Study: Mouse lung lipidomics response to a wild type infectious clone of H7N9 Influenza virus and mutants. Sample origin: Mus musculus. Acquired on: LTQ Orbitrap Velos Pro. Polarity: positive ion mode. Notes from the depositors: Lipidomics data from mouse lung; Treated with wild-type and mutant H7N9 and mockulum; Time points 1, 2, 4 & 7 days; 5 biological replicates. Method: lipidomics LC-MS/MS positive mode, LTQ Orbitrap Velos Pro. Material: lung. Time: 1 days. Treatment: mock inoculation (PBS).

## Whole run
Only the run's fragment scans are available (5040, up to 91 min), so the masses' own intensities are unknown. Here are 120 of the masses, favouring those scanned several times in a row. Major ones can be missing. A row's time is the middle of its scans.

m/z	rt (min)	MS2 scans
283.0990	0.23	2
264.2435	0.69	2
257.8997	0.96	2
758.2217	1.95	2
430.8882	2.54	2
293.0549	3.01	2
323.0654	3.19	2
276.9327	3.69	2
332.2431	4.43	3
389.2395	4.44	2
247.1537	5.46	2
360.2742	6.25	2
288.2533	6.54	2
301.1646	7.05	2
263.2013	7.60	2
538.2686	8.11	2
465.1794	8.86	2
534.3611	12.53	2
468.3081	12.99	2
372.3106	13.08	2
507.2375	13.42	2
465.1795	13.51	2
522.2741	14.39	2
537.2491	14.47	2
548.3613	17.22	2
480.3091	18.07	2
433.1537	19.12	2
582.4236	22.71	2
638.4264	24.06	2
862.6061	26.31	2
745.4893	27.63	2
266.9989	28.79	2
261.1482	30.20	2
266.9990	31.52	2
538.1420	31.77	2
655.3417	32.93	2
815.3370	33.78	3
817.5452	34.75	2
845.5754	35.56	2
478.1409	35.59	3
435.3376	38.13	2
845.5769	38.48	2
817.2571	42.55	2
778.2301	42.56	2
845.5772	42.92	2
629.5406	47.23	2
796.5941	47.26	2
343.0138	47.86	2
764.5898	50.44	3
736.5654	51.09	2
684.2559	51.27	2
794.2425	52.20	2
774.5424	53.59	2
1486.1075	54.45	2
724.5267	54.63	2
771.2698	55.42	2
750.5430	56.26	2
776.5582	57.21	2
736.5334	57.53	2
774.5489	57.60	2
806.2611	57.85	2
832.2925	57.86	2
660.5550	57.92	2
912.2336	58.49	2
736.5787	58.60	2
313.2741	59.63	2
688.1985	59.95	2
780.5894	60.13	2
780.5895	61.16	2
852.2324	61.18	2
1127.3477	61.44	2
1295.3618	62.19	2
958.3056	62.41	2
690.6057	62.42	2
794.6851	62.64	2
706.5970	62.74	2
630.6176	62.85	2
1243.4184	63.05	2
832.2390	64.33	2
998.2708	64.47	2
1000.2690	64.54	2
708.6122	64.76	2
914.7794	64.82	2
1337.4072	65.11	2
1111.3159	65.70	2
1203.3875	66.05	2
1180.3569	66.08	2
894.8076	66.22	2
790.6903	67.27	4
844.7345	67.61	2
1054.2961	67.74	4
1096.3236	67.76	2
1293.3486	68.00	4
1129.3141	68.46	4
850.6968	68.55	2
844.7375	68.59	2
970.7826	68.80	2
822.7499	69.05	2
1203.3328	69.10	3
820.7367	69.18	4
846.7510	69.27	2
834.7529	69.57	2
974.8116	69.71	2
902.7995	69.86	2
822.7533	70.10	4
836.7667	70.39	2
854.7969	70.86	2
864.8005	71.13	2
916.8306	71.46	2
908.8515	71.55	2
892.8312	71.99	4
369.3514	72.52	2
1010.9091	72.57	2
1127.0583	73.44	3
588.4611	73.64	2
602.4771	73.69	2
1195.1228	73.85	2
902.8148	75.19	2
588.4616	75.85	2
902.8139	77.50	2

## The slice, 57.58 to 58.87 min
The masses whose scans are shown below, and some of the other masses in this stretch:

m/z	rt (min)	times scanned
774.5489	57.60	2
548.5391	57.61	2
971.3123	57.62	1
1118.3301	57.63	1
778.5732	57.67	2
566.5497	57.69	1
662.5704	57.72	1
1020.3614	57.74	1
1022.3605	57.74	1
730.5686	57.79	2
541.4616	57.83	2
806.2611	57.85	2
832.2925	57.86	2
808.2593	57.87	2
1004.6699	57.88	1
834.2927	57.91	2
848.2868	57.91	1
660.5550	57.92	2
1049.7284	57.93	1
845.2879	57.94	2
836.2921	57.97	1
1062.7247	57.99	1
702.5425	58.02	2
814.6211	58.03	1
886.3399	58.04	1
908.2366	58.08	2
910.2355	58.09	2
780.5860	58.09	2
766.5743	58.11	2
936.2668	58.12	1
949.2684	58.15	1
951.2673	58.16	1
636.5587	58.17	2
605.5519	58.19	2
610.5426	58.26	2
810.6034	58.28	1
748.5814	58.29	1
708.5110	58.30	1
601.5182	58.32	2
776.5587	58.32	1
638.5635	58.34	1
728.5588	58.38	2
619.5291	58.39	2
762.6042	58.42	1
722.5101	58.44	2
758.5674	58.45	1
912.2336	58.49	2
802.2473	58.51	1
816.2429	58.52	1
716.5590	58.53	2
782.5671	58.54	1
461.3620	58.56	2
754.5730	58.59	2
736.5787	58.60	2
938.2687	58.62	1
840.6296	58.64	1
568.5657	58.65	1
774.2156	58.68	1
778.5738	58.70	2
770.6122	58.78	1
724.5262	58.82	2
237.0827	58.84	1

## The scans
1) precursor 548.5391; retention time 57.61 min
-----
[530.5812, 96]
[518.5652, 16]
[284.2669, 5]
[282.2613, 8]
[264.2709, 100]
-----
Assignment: Ion formula C36H70NO2+; adduct and structure open. A better scan would help confirm this. Some main peaks are unassigned, so the spectrum may be mixed.

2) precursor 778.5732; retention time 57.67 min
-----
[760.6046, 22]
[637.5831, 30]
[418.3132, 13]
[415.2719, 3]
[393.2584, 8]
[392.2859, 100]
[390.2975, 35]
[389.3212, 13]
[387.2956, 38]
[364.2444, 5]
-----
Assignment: Ion formula C45H81NO7P+; adduct and structure open.

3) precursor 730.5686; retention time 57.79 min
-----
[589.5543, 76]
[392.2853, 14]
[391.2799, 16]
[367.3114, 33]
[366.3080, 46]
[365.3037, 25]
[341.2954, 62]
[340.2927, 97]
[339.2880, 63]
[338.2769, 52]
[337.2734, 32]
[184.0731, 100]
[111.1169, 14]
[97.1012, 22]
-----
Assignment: Low-mass fragments fit 111.1169 C8H15+, 97.1012 C7H13+.

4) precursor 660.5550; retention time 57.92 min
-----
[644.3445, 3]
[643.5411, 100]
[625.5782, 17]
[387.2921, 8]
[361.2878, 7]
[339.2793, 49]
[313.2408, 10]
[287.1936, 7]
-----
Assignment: Ion formula C41H74NO5+; adduct and structure open. A better scan would help confirm this. Some main peaks are unassigned, so the spectrum may be mixed.

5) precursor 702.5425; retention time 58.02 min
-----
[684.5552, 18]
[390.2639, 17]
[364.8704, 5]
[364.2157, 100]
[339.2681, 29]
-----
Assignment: Ion formula C39H77NO7P+; adduct and structure open. A better scan would help confirm this.
Assigned peaks:
  m/z 339.2681 C24H35O+
  m/z 364.2157 C21H33O3P+•

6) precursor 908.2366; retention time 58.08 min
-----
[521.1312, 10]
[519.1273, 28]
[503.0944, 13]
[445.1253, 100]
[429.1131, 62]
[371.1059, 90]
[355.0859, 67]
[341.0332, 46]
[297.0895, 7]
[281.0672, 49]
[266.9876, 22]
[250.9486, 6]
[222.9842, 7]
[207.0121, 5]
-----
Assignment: Likely siloxane background ion. A better scan would help confirm this.

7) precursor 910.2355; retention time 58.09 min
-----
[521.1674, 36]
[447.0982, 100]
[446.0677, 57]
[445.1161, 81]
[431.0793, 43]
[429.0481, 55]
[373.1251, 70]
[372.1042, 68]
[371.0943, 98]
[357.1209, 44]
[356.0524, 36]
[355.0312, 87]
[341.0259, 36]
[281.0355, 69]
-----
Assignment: Likely siloxane background ion. A better scan would help confirm this.

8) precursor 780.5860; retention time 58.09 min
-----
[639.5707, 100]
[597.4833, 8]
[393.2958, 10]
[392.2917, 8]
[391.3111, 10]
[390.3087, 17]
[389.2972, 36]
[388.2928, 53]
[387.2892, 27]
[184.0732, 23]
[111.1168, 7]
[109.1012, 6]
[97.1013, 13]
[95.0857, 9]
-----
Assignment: Low-mass fragments fit 111.1168 C8H15+, 109.1012 C8H13+, 97.1013 C7H13+, 95.0857 C7H11+.

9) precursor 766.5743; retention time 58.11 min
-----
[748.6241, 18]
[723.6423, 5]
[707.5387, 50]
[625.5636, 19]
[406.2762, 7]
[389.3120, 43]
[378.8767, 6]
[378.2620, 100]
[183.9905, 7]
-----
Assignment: Best ion formula, uncertain: C44H81NO7P+. A better scan would help confirm this.

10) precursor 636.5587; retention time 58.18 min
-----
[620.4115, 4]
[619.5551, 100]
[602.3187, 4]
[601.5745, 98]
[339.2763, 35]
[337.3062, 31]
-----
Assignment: Likely inorganic or metal-containing ion. A better scan would help confirm this.

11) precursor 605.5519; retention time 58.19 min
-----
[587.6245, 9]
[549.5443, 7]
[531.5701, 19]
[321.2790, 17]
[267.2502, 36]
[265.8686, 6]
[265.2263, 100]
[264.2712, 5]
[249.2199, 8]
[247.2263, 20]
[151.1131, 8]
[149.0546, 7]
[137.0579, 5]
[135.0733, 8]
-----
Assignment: Ion formula C39H73O4+; adduct and structure open. A better scan would help confirm this.

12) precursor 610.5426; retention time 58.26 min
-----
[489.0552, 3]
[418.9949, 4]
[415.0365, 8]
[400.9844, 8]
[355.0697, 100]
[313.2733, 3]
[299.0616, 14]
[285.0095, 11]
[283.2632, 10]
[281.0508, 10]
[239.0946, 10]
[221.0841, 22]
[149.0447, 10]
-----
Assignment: Likely siloxane background ion.

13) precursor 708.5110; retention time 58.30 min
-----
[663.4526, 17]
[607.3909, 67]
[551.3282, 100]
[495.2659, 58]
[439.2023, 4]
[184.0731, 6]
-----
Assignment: Precursor loses C2H7N to 663.4526. Tentative formulas, best first: C44H71NO4P+, score 0.11.

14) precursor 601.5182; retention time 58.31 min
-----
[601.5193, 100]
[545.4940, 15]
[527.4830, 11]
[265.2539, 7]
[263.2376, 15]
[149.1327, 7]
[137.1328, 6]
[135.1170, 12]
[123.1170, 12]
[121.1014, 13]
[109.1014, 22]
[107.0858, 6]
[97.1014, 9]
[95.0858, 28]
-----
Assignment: C39H69O4+; most likely C39H70O5 as [M+H-H2O]+. No structure assigned.
Assigned peaks:
  m/z 95.0858 C7H11+
  m/z 97.1014 C7H13+
  m/z 107.0858 C8H11+
  m/z 109.1014 C8H13+
  m/z 121.1014 C9H13+
  m/z 123.1170 C9H15+
  m/z 135.1170 C10H15+
  m/z 137.1328 C10H17+
  m/z 149.1327 C11H17+
  m/z 263.2376 C18H31O+
  m/z 527.4830 C36H63O2+ (C3H6O2 lost)
  m/z 545.4940 C36H65O3+ (C3H4O lost)
  m/z 601.5193 C39H69O4+ (precursor)

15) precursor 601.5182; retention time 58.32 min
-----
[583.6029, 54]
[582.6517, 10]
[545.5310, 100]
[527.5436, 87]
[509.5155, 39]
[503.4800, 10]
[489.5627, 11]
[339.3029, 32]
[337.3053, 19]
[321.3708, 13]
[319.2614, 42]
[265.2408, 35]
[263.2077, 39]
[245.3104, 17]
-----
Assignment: Best ion formula, uncertain: C39H69O4+.

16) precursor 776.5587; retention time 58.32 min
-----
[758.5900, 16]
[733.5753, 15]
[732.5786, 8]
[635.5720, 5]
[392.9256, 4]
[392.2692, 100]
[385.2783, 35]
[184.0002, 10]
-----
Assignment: Best ion formula, uncertain: C45H79NO7P+.
Assigned peaks:
  m/z 184.0002 C3H7NO6P+

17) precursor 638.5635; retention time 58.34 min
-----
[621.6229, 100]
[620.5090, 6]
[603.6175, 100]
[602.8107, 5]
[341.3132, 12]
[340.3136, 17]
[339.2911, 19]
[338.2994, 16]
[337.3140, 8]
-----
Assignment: Likely inorganic or metal-containing ion. A better scan would help confirm this.

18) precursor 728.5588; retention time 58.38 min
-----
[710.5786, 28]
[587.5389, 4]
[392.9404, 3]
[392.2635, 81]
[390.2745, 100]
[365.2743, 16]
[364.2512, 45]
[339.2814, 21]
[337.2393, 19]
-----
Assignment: Best ion formula, uncertain: C41H79NO7P+. A better scan would help confirm this.

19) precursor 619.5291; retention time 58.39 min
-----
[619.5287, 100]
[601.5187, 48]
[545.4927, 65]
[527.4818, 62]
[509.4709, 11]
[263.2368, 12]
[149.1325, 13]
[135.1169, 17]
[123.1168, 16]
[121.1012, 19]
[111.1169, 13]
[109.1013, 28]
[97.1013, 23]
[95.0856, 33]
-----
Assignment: C39H71O5+; most likely C39H70O5 as [M+H]+. No structure assigned.
Assigned peaks:
  m/z 95.0856 C7H11+
  m/z 97.1013 C7H13+
  m/z 109.1013 C8H13+
  m/z 111.1169 C8H15+
  m/z 121.1012 C9H13+
  m/z 123.1168 C9H15+
  m/z 135.1169 C10H15+
  m/z 149.1325 C11H17+
  m/z 263.2368 C18H31O+
  m/z 509.4709 C36H61O+
  m/z 527.4818 C36H63O2+ (C3H8O3 lost)
  m/z 545.4927 C36H65O3+ (C3H6O2 lost)
  m/z 601.5187 C39H69O4+ (H2O lost)
  m/z 619.5287 C39H71O5+ (precursor)

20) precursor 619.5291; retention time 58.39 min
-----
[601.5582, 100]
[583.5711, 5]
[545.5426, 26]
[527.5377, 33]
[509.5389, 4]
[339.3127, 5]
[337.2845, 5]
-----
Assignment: Ion formula C39H71O5+; adduct and structure open. A better scan would help confirm this. Some main peaks are unassigned, so the spectrum may be mixed.

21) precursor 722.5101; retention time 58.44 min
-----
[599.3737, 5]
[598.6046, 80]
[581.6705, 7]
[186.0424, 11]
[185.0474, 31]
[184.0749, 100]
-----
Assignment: Best ion formula, uncertain: C41H73NO7P+.
Assigned peaks:
  m/z 184.0749 C12H10NO+
  m/z 185.0474 C11H7NO2+•

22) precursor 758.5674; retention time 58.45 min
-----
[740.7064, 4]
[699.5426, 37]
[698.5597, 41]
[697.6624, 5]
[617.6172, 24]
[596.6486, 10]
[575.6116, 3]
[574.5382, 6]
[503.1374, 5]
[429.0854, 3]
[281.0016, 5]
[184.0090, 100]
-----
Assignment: Best ion formula, uncertain: C40H82NNaO8P+. This ion alone may not settle the call.

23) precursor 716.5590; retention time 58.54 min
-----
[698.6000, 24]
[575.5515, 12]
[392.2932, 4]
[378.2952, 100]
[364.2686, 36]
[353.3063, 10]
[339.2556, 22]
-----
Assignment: Ion formula C40H79NO7P+; adduct and structure open. A better scan would help confirm this.

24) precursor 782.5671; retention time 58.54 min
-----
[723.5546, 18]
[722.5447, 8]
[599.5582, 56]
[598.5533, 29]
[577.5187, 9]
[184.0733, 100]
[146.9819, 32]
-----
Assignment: Best ion formula, uncertain: C44H81NO8P+. A better scan would help confirm this.
Assigned peaks:
  m/z 184.0733 C5H15NO4P+
  m/z 577.5187 C37H69O4+
  m/z 723.5546 C42H78NO6P+•

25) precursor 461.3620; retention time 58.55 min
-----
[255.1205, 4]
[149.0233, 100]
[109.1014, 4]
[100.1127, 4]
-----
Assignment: C29H49O4+; most likely C29H48O4 as [M+H]+. No structure assigned.
Structure candidates for C29H48O4 [M+H]+, most likely first:
  1-O-decyl 2-O-undecyl benzene-1,2-dicarboxylate, CCCCCCCCCCCOC(=O)c1ccccc1C(=O)OCCCCCCCCCC (19%)
  2-henicosoxycarbonylbenzoic acid, CCCCCCCCCCCCCCCCCCCCCOC(=O)c1ccccc1C(=O)O (7%)
  1-O-decyl 2-O-(9-methyldecyl) benzene-1,2-dicarboxylate, CCCCCCCCCCOC(=O)c1ccccc1C(=O)OCCCCCCCCC(C)C (3%)
  something else (71%)
Assigned peaks:
  m/z 149.0233 C8H5O3+

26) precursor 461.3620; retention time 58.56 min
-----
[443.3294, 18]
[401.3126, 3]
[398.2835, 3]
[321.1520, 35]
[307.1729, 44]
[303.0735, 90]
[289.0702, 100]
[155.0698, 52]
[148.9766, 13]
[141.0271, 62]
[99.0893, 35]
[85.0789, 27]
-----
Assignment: Ion formula C29H49O4+; adduct and structure open. A better scan would help confirm this. Some main peaks are unassigned, so the spectrum may be mixed.

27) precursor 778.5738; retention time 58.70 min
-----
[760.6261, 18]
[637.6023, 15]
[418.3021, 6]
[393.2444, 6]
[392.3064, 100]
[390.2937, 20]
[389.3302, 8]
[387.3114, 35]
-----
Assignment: Ion formula C45H81NO7P+; adduct and structure open. A better scan would help confirm this.

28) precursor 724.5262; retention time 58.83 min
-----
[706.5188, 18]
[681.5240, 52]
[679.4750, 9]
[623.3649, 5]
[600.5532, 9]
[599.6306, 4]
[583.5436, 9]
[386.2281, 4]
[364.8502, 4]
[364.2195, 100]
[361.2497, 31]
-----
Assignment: C39H76NNaO7P+; most likely C39H76NO7P as [M+Na]+. No structure assigned. A better scan would help confirm this.
Assigned peaks:
  m/z 583.5436 C38H72NaO2+

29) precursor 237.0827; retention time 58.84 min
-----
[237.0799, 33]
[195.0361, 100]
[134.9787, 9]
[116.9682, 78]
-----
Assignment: Likely inorganic or metal-containing ion.

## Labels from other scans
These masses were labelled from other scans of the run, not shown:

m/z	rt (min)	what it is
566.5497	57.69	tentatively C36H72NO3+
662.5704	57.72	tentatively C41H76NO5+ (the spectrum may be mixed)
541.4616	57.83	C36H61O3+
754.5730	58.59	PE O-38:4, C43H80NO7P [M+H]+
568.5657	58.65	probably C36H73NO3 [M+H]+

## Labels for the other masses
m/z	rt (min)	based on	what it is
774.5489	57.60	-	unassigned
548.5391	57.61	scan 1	probably C36H70NO2+ (the spectrum may be mixed)
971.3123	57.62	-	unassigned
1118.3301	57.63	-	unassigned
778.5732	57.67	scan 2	probably C45H81NO7P+
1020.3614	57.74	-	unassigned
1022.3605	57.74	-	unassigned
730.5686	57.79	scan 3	unassigned
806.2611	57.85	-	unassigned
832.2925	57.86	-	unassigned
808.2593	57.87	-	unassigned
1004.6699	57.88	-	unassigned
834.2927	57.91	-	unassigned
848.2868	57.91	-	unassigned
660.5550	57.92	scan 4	probably C41H74NO5+ (the spectrum may be mixed)
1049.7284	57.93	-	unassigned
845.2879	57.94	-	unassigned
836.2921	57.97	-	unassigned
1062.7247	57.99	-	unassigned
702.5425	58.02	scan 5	probably C39H77NO7P+
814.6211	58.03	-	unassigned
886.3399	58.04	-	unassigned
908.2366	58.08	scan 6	probably a siloxane background ion
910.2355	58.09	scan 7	probably a siloxane background ion
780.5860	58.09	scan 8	unassigned
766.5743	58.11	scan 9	tentatively C44H81NO7P+
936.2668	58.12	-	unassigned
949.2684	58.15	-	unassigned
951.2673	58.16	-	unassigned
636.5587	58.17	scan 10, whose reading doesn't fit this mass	unassigned
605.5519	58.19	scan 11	probably C39H73O4+
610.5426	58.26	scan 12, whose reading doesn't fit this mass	unassigned
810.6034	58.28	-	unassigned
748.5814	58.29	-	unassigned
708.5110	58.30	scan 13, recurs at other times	unassigned (perhaps background, or a peak's tail)
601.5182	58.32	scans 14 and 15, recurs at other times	probably C39H70O5 [M+H-H2O]+ (perhaps background, or a peak's tail)
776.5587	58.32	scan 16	tentatively C45H79NO7P+
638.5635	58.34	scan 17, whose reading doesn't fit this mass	unassigned
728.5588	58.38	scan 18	tentatively C41H79NO7P+
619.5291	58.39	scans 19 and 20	probably C39H70O5 [M+H]+
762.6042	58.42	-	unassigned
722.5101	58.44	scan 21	tentatively C41H73NO7P+
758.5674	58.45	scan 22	tentatively C40H82NNaO8P+
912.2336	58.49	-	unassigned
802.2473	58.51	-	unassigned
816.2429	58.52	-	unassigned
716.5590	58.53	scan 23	probably C40H79NO7P+
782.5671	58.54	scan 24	tentatively C44H81NO8P+
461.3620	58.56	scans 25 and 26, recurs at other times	probably C29H48O4 [M+H]+ (perhaps background, or a peak's tail)
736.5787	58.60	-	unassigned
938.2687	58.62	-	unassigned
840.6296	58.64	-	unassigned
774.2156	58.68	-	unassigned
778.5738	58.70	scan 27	probably C45H81NO7P+
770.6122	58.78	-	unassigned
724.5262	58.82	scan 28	probably C39H76NO7P [M+Na]+
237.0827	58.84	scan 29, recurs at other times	probably an inorganic or metal-containing ion (perhaps background, or a peak's tail)